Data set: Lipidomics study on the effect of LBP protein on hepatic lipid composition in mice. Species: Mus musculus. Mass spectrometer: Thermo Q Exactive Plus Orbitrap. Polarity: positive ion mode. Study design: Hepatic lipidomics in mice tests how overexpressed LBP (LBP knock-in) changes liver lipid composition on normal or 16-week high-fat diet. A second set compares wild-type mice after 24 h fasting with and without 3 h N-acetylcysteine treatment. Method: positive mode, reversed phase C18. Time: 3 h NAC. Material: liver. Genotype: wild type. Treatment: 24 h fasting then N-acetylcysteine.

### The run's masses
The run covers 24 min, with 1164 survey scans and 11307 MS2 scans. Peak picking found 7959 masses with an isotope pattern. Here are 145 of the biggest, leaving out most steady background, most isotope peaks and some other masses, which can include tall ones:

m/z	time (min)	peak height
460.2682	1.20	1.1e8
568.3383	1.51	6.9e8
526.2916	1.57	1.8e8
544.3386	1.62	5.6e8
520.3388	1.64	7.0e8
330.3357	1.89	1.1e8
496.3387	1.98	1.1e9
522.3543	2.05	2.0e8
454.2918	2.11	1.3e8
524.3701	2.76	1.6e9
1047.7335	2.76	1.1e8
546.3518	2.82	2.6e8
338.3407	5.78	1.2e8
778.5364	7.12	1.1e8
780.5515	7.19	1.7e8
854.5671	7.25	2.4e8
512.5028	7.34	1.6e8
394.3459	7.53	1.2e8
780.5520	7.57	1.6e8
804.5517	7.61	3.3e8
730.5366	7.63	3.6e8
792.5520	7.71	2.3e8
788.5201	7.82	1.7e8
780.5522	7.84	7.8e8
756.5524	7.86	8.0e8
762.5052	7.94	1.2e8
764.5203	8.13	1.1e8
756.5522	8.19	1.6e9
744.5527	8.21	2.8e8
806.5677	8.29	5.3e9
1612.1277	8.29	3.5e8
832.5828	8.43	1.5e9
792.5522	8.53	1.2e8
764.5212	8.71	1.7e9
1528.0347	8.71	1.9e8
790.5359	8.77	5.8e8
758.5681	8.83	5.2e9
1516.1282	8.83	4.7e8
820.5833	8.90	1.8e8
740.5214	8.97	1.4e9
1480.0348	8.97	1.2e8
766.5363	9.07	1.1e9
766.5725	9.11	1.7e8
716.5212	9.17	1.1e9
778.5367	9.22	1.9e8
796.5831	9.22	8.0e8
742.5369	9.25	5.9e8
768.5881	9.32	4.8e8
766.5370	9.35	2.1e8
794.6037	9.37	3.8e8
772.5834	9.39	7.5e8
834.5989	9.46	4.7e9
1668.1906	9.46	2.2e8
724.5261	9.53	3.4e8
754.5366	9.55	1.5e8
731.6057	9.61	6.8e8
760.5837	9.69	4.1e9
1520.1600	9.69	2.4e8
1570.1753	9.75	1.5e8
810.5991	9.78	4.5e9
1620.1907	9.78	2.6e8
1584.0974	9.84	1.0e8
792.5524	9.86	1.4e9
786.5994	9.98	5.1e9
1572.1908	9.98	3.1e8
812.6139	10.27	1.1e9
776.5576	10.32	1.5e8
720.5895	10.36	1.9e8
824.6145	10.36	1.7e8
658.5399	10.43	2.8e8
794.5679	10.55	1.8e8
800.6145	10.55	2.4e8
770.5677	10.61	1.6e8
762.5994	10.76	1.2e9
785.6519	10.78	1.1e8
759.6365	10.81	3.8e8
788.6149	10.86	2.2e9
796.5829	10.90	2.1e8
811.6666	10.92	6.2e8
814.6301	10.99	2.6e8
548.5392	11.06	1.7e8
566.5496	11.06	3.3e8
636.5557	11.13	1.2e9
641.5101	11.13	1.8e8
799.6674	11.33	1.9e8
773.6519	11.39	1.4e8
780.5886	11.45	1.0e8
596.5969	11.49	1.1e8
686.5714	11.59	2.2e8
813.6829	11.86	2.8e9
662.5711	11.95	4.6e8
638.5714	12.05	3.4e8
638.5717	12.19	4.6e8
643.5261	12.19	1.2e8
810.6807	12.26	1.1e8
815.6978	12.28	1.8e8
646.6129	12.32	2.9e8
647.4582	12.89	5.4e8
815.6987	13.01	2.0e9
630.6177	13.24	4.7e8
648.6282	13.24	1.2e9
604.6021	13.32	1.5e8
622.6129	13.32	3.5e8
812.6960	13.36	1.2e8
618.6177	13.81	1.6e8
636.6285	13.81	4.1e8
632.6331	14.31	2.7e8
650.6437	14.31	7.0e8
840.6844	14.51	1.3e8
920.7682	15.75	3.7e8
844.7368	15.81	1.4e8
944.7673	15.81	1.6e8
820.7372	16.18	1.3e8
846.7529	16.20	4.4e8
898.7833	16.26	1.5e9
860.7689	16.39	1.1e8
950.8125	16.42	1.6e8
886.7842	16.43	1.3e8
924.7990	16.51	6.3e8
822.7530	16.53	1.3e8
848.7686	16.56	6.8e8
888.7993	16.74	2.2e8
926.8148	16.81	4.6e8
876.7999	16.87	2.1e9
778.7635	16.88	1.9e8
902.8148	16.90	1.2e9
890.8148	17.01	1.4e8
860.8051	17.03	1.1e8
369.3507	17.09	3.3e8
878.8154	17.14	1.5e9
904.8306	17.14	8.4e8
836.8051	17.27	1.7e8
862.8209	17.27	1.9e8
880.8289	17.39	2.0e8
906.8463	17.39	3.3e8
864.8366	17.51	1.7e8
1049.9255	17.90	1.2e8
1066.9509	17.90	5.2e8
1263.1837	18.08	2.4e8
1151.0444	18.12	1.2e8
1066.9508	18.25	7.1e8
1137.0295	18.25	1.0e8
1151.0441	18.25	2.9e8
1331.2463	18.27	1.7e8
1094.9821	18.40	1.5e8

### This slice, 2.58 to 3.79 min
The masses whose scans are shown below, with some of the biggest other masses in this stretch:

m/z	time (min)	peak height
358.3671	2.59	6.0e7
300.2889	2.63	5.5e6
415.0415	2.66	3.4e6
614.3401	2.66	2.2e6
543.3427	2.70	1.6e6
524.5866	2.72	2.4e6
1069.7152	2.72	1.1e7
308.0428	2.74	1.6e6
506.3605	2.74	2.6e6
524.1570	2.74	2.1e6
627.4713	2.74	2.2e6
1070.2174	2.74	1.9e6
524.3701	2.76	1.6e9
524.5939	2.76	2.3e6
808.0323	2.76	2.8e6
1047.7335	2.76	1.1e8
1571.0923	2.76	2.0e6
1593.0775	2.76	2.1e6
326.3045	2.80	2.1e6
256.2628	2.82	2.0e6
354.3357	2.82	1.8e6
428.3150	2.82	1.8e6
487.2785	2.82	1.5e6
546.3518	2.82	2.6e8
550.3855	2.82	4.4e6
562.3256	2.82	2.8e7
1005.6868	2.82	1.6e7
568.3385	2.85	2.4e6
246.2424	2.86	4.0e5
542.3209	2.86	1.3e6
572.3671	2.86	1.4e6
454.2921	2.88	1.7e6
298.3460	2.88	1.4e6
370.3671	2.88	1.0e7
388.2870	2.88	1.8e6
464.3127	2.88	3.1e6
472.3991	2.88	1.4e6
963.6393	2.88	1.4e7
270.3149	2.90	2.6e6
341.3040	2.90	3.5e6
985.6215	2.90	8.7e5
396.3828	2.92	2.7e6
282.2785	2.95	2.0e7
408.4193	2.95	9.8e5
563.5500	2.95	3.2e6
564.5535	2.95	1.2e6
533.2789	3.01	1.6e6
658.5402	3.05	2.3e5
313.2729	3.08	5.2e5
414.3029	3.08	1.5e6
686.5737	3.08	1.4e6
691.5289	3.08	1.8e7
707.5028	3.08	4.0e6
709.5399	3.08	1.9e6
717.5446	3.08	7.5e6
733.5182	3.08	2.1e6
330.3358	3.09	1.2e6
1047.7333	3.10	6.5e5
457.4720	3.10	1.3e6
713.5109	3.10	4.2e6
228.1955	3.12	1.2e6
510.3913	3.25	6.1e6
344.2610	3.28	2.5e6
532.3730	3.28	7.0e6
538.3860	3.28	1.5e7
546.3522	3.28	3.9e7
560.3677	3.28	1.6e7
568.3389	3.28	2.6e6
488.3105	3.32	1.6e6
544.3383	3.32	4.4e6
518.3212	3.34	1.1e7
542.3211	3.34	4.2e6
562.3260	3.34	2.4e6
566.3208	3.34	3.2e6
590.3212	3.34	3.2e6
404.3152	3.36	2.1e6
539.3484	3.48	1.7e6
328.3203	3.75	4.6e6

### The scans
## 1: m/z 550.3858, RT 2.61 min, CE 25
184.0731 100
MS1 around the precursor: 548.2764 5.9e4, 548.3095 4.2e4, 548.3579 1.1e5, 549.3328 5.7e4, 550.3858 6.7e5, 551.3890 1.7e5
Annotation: Lipid LPC 20:1 (C28H56NO7P, [M+H]+); chains and positions are not fixed.
Assigned peaks: m/z 184.0731 C5H15NO4P+

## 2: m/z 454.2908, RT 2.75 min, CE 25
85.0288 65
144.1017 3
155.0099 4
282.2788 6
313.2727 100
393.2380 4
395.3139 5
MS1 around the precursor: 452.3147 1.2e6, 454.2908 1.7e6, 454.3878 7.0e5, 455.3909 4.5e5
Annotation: Level 3: LPE 16:0 | C21H44NO7P | [M+H]+. Branching and the place of the chain on the backbone are not determined.
Assigned peaks: m/z 282.2788 C18H36NO+; m/z 85.0288 C4H5O2+

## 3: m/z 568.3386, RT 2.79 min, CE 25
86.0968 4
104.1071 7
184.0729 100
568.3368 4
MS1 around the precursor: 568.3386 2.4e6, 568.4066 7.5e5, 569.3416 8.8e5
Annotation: Likely the lipid LPC 22:6 (C30H50NO7P, [M+H]+).
Assigned peaks: m/z 568.3368 precursor; m/z 184.0729 C5H15NO4P+; m/z 104.1071 C5H14NO+; m/z 86.0968 C5H12N+

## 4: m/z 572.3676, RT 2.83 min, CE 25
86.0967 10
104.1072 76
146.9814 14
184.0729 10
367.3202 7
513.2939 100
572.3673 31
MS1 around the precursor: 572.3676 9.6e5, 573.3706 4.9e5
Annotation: This mass peaks at the same time as that of scan 1, and the two masses fit one molecule, C28H56NO7P, as [M+H]+ there and [M+Na]+ here. So this ion is probably C28H56NNaO7P+.
Assigned peaks: m/z 572.3673 precursor; m/z 513.2939 C25H47NaO7P+ loss of C3H9N; m/z 146.9814 C2H5NaO4P+; m/z 104.1072 C5H14NO+; m/z 86.0967 C5H12N+

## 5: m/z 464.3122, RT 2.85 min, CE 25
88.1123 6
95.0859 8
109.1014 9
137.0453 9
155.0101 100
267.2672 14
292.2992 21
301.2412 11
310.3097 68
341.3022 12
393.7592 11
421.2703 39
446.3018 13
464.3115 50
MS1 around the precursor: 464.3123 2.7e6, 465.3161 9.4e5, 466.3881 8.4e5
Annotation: Composition C23H47NO6P+; not identified further. Likely class: Glycerophospholipids.
Assigned peaks: m/z 464.3115 precursor; m/z 446.3018 C23H45NO5P+ loss of H2O; m/z 421.2703 C21H42O6P+ loss of C2H5N; m/z 310.3097 C20H40NO+; m/z 301.2412 C20H31NO+•; m/z 292.2992 C20H38N+; m/z 155.0101 C3H8O5P+; m/z 109.1014 C8H13+; m/z 95.0859 C7H11+; m/z 88.1123 C5H14N+

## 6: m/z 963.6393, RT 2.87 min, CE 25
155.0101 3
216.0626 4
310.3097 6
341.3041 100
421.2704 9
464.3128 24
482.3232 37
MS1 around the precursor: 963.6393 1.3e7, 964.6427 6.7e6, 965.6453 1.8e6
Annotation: Composition C46H97N2O14P2+; not identified further. Likely class: Glycerophospholipids.
Assigned peaks: m/z 464.3128 C23H47NO6P+; m/z 341.3041 C21H41O3+; m/z 310.3097 C20H40NO+

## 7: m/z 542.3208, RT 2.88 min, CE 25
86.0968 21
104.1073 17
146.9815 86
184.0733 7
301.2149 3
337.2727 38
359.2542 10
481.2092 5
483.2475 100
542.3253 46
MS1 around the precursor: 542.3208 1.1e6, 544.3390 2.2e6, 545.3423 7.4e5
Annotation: Likely formula C26H50NO7P ([M+Na]+, ion C26H50NNaO7P+). Likely class: Glycerophospholipids.
Assigned peaks: m/z 542.3253 precursor; m/z 483.2475 C23H41NaO7P+ loss of C3H9N; m/z 337.2727 C19H38NaO3+; m/z 146.9815 C2H5NaO4P+; m/z 104.1073 C5H14NO+; m/z 86.0968 C5H12N+

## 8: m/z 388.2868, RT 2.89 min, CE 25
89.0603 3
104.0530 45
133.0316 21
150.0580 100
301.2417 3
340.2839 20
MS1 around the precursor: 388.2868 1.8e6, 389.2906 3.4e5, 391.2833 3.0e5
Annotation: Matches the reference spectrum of Met-C16:0. Formula C21H41NO3S, ion [M+H]+, structure CCCCCCCCCCCCCCCC(=O)NC(CCSC)C(=O)O. The spectrum does not place double bonds or branches.
Assigned peaks: m/z 340.2839 C20H38NO3+ loss of CH4S; m/z 150.0580 C5H12NO2S+; m/z 133.0316 C5H9O2S+; m/z 104.0530 C4H10NS+

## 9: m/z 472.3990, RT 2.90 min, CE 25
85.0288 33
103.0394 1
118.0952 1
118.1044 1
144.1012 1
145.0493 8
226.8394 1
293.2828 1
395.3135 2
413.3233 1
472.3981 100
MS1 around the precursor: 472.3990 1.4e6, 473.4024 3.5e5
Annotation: CAR 20:0;O, C27H53NO5, [M+H]+; acylcarnitine by its class-specific fragments.
Assigned peaks: m/z 472.3981 precursor; m/z 145.0493 C6H9O4+; m/z 103.0394 C4H7O3+; m/z 85.0288 C4H5O2+

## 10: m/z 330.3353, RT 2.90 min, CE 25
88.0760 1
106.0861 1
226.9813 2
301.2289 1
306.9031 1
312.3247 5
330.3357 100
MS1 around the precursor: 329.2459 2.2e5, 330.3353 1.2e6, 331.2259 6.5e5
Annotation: Ion formula probably C20H44NO2+.

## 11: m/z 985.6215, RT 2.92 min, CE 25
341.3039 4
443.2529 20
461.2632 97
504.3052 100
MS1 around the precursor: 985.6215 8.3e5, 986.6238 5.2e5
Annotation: Composition C46H96N2NaO14P2+; not identified further. Likely class: Glycerophospholipids.

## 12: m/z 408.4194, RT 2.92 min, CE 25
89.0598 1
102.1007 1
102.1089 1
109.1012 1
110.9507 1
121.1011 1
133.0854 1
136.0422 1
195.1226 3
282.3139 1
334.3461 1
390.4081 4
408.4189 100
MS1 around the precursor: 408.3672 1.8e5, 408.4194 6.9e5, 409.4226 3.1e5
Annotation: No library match. No confident formula. Low-mass fragments fit 121.1011 C9H13+, 109.1012 C8H13+, 89.0598 C4H9O2+.

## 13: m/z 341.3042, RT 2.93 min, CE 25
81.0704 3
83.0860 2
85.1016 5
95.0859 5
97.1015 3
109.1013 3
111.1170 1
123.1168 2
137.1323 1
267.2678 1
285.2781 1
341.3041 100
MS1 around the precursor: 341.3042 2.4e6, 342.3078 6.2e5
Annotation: Composition C21H41O3+; not identified further. Likely class: Glycerolipids.
Assigned peaks: m/z 341.3041 precursor; m/z 285.2781 C18H37O2+ loss of C3H4O; m/z 267.2678 C18H35O+ loss of C3H6O2; m/z 137.1323 C10H17+; m/z 123.1168 C9H15+; m/z 111.1170 C8H15+; m/z 109.1013 C8H13+; m/z 97.1015 C7H13+; m/z 95.0859 C7H11+; m/z 85.1016 C6H13+; m/z 83.0860 C6H11+; m/z 81.0704 C6H9+

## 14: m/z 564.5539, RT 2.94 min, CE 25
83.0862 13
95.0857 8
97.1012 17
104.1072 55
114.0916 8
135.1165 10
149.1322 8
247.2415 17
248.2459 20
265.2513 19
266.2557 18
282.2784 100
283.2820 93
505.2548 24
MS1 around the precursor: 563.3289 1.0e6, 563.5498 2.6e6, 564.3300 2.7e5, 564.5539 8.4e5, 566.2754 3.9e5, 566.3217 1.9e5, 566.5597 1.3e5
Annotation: Ion formula probably C36H71N2O2+. The selected precursor is its M+1 isotope peak.

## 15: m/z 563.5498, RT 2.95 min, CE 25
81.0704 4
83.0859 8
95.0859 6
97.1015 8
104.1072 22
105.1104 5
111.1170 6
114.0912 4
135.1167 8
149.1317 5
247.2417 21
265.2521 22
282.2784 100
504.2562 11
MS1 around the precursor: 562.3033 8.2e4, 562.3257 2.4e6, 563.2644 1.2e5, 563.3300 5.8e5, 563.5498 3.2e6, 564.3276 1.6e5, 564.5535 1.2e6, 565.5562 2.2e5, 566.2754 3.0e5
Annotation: Composition C36H71N2O2+; not identified further. Likely class: Fatty Acyls.
Assigned peaks: m/z 282.2784 C18H36NO+; m/z 265.2521 C18H33O+; m/z 247.2417 C18H31+; m/z 135.1167 C10H15+; m/z 114.0912 C6H12NO+; m/z 111.1170 C8H15+; m/z 104.1072 C5H14NO+; m/z 97.1015 C7H13+; m/z 95.0859 C7H11+; m/z 83.0859 C6H11+; m/z 81.0704 C6H9+

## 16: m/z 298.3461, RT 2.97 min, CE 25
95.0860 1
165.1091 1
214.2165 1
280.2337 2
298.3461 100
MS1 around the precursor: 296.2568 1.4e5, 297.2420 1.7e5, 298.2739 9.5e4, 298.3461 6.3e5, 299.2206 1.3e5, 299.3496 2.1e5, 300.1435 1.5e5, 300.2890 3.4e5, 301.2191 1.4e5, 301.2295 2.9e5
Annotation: Ion formula probably C20H44N+.

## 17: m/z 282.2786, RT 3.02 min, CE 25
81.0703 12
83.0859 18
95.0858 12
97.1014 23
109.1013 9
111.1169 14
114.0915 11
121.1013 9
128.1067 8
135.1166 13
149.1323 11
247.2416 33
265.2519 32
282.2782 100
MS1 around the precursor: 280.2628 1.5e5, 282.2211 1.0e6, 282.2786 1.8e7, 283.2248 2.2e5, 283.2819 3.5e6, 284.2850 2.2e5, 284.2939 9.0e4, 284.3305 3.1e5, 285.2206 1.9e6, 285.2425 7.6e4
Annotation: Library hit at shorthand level: FA 18:1 amide | C18H35NO | [M+H]+. Double-bond position and branching are not determined. Belongs to fatty acid amide.
Assigned peaks: m/z 282.2782 precursor; m/z 265.2519 C18H33O+ loss of NH3; m/z 247.2416 C18H31+ loss of H2O + NH3; m/z 149.1323 C11H17+; m/z 135.1166 C10H15+; m/z 128.1067 C7H14NO+; m/z 121.1013 C9H13+; m/z 114.0915 C6H12NO+; m/z 111.1169 C8H15+; m/z 109.1013 C8H13+; m/z 97.1014 C7H13+; m/z 95.0858 C7H11+; m/z 83.0859 C6H11+; m/z 81.0703 C6H9+

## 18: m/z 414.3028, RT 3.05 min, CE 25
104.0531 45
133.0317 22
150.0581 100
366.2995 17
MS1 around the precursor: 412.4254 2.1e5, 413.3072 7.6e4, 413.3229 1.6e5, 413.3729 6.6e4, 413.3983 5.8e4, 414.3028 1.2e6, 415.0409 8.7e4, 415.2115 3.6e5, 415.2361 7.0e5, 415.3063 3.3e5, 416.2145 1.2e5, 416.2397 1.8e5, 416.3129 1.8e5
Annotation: Lipid FA 18:1 amide of methionine (C23H43NO3S, [M+H]+), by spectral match. Class: N-acyl amide.
Assigned peaks: m/z 366.2995 C22H40NO3+ loss of CH4S; m/z 150.0581 C5H12NO2S+; m/z 133.0317 C5H9O2S+; m/z 104.0531 C4H10NS+

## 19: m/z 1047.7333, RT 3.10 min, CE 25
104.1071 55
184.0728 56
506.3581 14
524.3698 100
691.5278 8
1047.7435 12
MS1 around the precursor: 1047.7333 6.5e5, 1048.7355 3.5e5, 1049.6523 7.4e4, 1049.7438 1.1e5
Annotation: Composition C52H109N2O14P2+; not identified further. Likely class: Glycerophospholipids.
Assigned peaks: m/z 1047.7435 precursor; m/z 691.5278 C38H76O8P+; m/z 184.0728 C5H15NO4P+; m/z 104.1071 C5H14NO+

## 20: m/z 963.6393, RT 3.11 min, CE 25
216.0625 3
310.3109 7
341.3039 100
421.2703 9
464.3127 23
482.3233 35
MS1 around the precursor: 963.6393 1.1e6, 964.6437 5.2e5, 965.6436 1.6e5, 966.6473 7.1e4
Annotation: Composition C46H97N2O14P2+; not identified further.

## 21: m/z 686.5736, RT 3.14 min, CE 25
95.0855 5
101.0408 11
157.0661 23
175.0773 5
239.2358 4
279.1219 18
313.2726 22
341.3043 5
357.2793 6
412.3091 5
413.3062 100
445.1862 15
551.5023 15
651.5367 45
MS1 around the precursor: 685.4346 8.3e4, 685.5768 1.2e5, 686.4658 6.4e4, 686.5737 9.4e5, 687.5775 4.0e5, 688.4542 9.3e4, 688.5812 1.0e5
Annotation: diacylglycerol; DG 16:0_24:6; C43H72O5; [M+NH4]+.
Assigned peaks: m/z 651.5367 C43H71O4+ loss of H2O + NH3; m/z 551.5023 C35H67O4+; m/z 413.3062 C27H41O3+; m/z 357.2793 C24H37O2+; m/z 341.3043 C21H41O3+; m/z 279.1219 C15H19O5+; m/z 95.0855 C7H11+

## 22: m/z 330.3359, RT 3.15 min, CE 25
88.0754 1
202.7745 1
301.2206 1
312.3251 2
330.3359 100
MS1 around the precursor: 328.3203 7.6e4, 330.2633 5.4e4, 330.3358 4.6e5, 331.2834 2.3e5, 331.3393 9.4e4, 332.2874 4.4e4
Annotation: Composition C20H44NO2+; not identified further. A better scan would help confirm this.

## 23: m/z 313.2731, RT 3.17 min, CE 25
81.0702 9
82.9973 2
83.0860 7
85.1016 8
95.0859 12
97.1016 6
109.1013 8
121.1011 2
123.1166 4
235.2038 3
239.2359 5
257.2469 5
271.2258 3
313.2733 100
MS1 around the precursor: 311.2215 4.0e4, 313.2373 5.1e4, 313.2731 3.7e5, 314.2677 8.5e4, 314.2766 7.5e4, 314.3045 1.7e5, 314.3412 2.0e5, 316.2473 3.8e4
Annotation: Composition C19H37O3+; not identified further. Likely class: Glycerolipids.
Assigned peaks: m/z 313.2733 precursor; m/z 257.2469 C16H33O2+ loss of C3H4O; m/z 123.1166 C9H15+; m/z 121.1011 C9H13+; m/z 109.1013 C8H13+; m/z 97.1016 C7H13+; m/z 95.0859 C7H11+; m/z 85.1016 C6H13+; m/z 83.0860 C6H11+; m/z 81.0702 C6H9+

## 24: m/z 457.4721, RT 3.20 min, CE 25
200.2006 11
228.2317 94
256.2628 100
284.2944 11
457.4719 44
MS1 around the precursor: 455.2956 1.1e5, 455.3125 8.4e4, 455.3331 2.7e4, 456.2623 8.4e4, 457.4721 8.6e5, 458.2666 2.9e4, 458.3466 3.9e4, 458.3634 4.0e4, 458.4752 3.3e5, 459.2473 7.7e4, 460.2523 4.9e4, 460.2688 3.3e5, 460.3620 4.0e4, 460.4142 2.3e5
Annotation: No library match. Candidate ion formulas, none certain: C28H61N2O2+ 0.61. Top candidate: [M+H]+ of C28H60N2O2. Under C28H61N2O2+: peaks explained: 284.2944 C18H38NO+, 256.2628 C16H34NO+, 228.2317 C14H30NO+, 200.2006 C12H26NO+.

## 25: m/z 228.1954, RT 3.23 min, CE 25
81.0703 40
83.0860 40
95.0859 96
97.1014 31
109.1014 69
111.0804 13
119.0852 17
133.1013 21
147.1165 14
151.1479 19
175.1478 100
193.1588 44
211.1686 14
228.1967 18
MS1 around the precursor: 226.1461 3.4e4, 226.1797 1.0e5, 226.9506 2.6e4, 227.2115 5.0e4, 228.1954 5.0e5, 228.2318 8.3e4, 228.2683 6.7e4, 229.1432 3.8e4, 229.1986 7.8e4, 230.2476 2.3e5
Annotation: Composition C13H26NO2+; not identified further. Likely class: Fatty Acyls.
Assigned peaks: m/z 228.1967 precursor; m/z 193.1588 C13H21O+ loss of H2O + NH3; m/z 175.1478 C13H19+ loss of 2 H2O + NH3; m/z 151.1479 C11H19+ loss of C2H7NO2; m/z 147.1165 C11H15+; m/z 133.1013 C10H13+; m/z 119.0852 C9H11+; m/z 111.0804 C7H11O+; m/z 109.1014 C8H13+; m/z 97.1014 C7H13+; m/z 95.0859 C7H11+; m/z 83.0860 C6H11+; m/z 81.0703 C6H9+

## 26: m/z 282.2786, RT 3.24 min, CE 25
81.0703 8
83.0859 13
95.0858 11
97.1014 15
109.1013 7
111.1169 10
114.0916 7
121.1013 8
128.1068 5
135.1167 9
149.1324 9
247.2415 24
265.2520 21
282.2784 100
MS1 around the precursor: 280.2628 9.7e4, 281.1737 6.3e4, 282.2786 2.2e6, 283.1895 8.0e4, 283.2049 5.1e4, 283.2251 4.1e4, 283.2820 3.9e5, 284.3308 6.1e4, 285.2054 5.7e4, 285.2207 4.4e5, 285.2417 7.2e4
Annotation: Tentatively the lipid FA 18:1 amide (C18H35NO, [M+H]+).
Assigned peaks: m/z 282.2784 precursor; m/z 265.2520 C18H33O+ loss of NH3; m/z 247.2415 C18H31+ loss of H2O + NH3; m/z 149.1324 C11H17+; m/z 135.1167 C10H15+; m/z 128.1068 C7H14NO+; m/z 121.1013 C9H13+; m/z 114.0916 C6H12NO+; m/z 111.1169 C8H15+; m/z 109.1013 C8H13+; m/z 97.1014 C7H13+; m/z 95.0858 C7H11+; m/z 83.0859 C6H11+; m/z 81.0703 C6H9+

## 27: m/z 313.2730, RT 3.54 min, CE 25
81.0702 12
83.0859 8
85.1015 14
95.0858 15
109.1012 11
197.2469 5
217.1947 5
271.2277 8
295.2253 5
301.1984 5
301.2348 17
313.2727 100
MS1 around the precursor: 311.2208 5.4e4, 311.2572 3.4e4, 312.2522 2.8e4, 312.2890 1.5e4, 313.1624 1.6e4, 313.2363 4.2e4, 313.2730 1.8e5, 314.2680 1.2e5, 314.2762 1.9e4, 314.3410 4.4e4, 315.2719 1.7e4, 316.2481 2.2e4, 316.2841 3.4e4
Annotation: Ion formula probably C19H37O3+. Possibly formed in the source.
Assigned peaks: m/z 313.2727 precursor; m/z 271.2277 C16H31O3+ loss of C3H6; m/z 217.1947 C16H25+; m/z 109.1012 C8H13+; m/z 95.0858 C7H11+; m/z 85.1015 C6H13+; m/z 83.0859 C6H11+; m/z 81.0702 C6H9+

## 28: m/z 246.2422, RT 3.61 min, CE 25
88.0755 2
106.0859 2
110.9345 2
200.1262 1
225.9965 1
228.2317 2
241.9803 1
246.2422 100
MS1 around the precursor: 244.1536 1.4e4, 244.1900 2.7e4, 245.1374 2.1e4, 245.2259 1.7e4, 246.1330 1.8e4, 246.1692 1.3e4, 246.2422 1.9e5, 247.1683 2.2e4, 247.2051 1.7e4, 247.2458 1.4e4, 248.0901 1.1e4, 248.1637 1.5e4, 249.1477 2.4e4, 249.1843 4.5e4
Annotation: Composition C14H32NO2+; not identified further.
Assigned peaks: m/z 246.2422 precursor; m/z 228.2317 C14H30NO+ loss of H2O

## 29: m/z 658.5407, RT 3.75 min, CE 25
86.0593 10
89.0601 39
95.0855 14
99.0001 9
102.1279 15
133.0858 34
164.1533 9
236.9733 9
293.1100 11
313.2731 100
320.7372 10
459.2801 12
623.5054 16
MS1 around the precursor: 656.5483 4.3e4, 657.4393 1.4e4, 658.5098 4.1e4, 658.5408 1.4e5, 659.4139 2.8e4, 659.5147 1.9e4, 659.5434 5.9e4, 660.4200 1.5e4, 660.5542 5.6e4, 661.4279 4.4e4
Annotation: Likely formula C41H68O5 ([M+NH4]+, ion C41H72NO5+). Likely class: Glycerolipids.
Assigned peaks: m/z 623.5054 C41H67O4+ loss of H2O + NH3; m/z 313.2731 C19H37O3+; m/z 95.0855 C7H11+

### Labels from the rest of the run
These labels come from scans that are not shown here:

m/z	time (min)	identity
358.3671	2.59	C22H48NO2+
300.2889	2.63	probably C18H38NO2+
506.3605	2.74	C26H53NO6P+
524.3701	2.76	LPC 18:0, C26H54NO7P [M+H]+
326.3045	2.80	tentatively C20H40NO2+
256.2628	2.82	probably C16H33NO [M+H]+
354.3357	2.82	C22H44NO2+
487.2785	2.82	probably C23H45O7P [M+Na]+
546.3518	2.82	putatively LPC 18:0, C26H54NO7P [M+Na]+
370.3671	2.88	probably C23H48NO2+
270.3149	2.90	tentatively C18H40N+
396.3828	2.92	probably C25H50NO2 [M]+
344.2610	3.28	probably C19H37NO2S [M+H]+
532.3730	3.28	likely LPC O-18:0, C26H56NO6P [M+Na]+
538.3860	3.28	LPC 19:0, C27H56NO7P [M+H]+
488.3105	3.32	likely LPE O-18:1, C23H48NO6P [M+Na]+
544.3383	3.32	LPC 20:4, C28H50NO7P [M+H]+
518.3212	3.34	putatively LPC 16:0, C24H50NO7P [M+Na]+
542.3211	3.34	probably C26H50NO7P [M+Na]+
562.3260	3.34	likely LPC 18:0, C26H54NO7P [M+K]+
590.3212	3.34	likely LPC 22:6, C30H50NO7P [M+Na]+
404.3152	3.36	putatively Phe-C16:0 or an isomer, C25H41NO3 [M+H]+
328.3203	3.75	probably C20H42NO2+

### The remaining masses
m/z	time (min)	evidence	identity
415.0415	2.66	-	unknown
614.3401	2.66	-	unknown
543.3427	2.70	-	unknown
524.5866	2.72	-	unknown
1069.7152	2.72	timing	probably [2M+Na]+ of the molecule that gives 524.3701 (LPC 18:0)
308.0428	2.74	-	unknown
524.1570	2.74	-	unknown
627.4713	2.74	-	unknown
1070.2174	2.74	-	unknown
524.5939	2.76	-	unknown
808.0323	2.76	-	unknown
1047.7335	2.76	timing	probably [2M+H]+ of the molecule that gives 524.3701 (LPC 18:0)
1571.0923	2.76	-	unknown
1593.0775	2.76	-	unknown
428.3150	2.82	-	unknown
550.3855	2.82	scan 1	LPC 20:1, C28H56NO7P [M+H]+
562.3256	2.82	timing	probably [M+K]+ of the molecule that gives 546.3518 (putatively LPC 18:0)
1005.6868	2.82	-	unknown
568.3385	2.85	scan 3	likely LPC 22:6, C30H50NO7P [M+H]+
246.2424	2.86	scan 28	C14H32NO2+
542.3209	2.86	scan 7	probably C26H50NO7P [M+Na]+
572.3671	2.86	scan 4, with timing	probably [M+Na]+ of the molecule that gives 550.3855 (LPC 20:1)
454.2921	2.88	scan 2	LPE 16:0, C21H44NO7P [M+H]+
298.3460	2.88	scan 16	tentatively C20H44N+
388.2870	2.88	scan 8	putatively Met-C16:0 or an isomer, C21H41NO3S [M+H]+
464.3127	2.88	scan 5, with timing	C23H47NO6P+, probably an in-source fragment of the molecule that gives 963.6393 (C46H97N2O14P2+)
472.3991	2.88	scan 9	CAR 20:0;O, C27H53NO5 [M+H]+
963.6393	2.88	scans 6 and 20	C46H97N2O14P2+
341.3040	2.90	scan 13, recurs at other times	C21H41O3+ (perhaps background, or a peak's tail)
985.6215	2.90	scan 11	C46H96N2NaO14P2+
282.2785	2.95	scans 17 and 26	putatively FA 18:1 amide, C18H35NO [M+H]+, usually a lab contaminant
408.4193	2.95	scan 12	unknown
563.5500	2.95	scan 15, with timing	probably [2M+H]+ of the molecule that gives 282.2785 (putatively FA 18:1 amide), usually a lab contaminant
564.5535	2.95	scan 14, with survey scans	probably an isotope peak of 563.5500
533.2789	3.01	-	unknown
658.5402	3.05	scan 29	probably C41H68O5 [M+NH4]+
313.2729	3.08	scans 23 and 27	C19H37O3+
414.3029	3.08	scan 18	putatively FA 18:1 amide of methionine, C23H43NO3S [M+H]+
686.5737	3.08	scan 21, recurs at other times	DG 16:0_24:6, C43H72O5 [M+NH4]+ (perhaps background, or a peak's tail)
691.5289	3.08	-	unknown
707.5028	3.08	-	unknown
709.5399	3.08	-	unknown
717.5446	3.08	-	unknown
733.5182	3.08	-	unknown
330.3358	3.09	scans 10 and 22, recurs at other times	tentatively C20H44NO2+ (perhaps background, or a peak's tail)
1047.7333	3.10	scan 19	C52H109N2O14P2+
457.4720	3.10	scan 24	unknown
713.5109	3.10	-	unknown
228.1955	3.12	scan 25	C13H26NO2+
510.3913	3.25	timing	probably [M+H]+ of the molecule that gives 532.3730 (likely LPC O-18:0)
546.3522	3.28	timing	probably [M+Na]+ of the molecule that gives 562.3260 (likely LPC 18:0)
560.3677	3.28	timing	probably [M+Na]+ of the molecule that gives 538.3860 (LPC 19:0)
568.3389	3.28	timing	probably [M+H]+ of the molecule that gives 590.3212 (likely LPC 22:6)
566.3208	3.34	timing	probably [M+Na]+ of the molecule that gives 544.3383 (LPC 20:4)
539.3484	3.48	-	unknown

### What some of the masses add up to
- At 2.76 min, 3 masses probably come from one molecule, LPC 18:0 (C26H54NO7P): 524.3701 [M+H]+, 1047.7335 [2M+H]+ and 1069.7152 [2M+Na]+.
- At 2.82 min, 2 masses probably come from one molecule, LPC 20:1 (C28H56NO7P): 550.3855 [M+H]+ and 572.3671 [M+Na]+.
- At 2.82 min, 2 masses probably come from one molecule, putatively LPC 18:0 (C26H54NO7P): 546.3518 [M+Na]+ and 562.3256 [M+K]+.
- At 2.95 min, 2 masses probably come from one molecule, putatively FA 18:1 amide (C18H35NO), usually a lab contaminant: 282.2785 [M+H]+ and 563.5500 [2M+H]+.
- At 3.28 min, 2 masses probably come from one molecule, LPC 19:0 (C27H56NO7P): 538.3860 [M+H]+ and 560.3677 [M+Na]+.
- At 3.28 min, 2 masses probably come from one molecule, likely LPC O-18:0 (C26H56NO6P): 532.3730 [M+Na]+ and 510.3913 [M+H]+.
- At 3.32 min, 2 masses probably come from one molecule, LPC 20:4 (C28H50NO7P): 544.3383 [M+H]+ and 566.3208 [M+Na]+.
- At 3.34 min, 2 masses probably come from one molecule, likely LPC 22:6 (C30H50NO7P): 590.3212 [M+Na]+ and 568.3389 [M+H]+.
- At 3.34 min, 2 masses probably come from one molecule, likely LPC 18:0 (C26H54NO7P): 562.3260 [M+K]+ and 546.3522 [M+Na]+.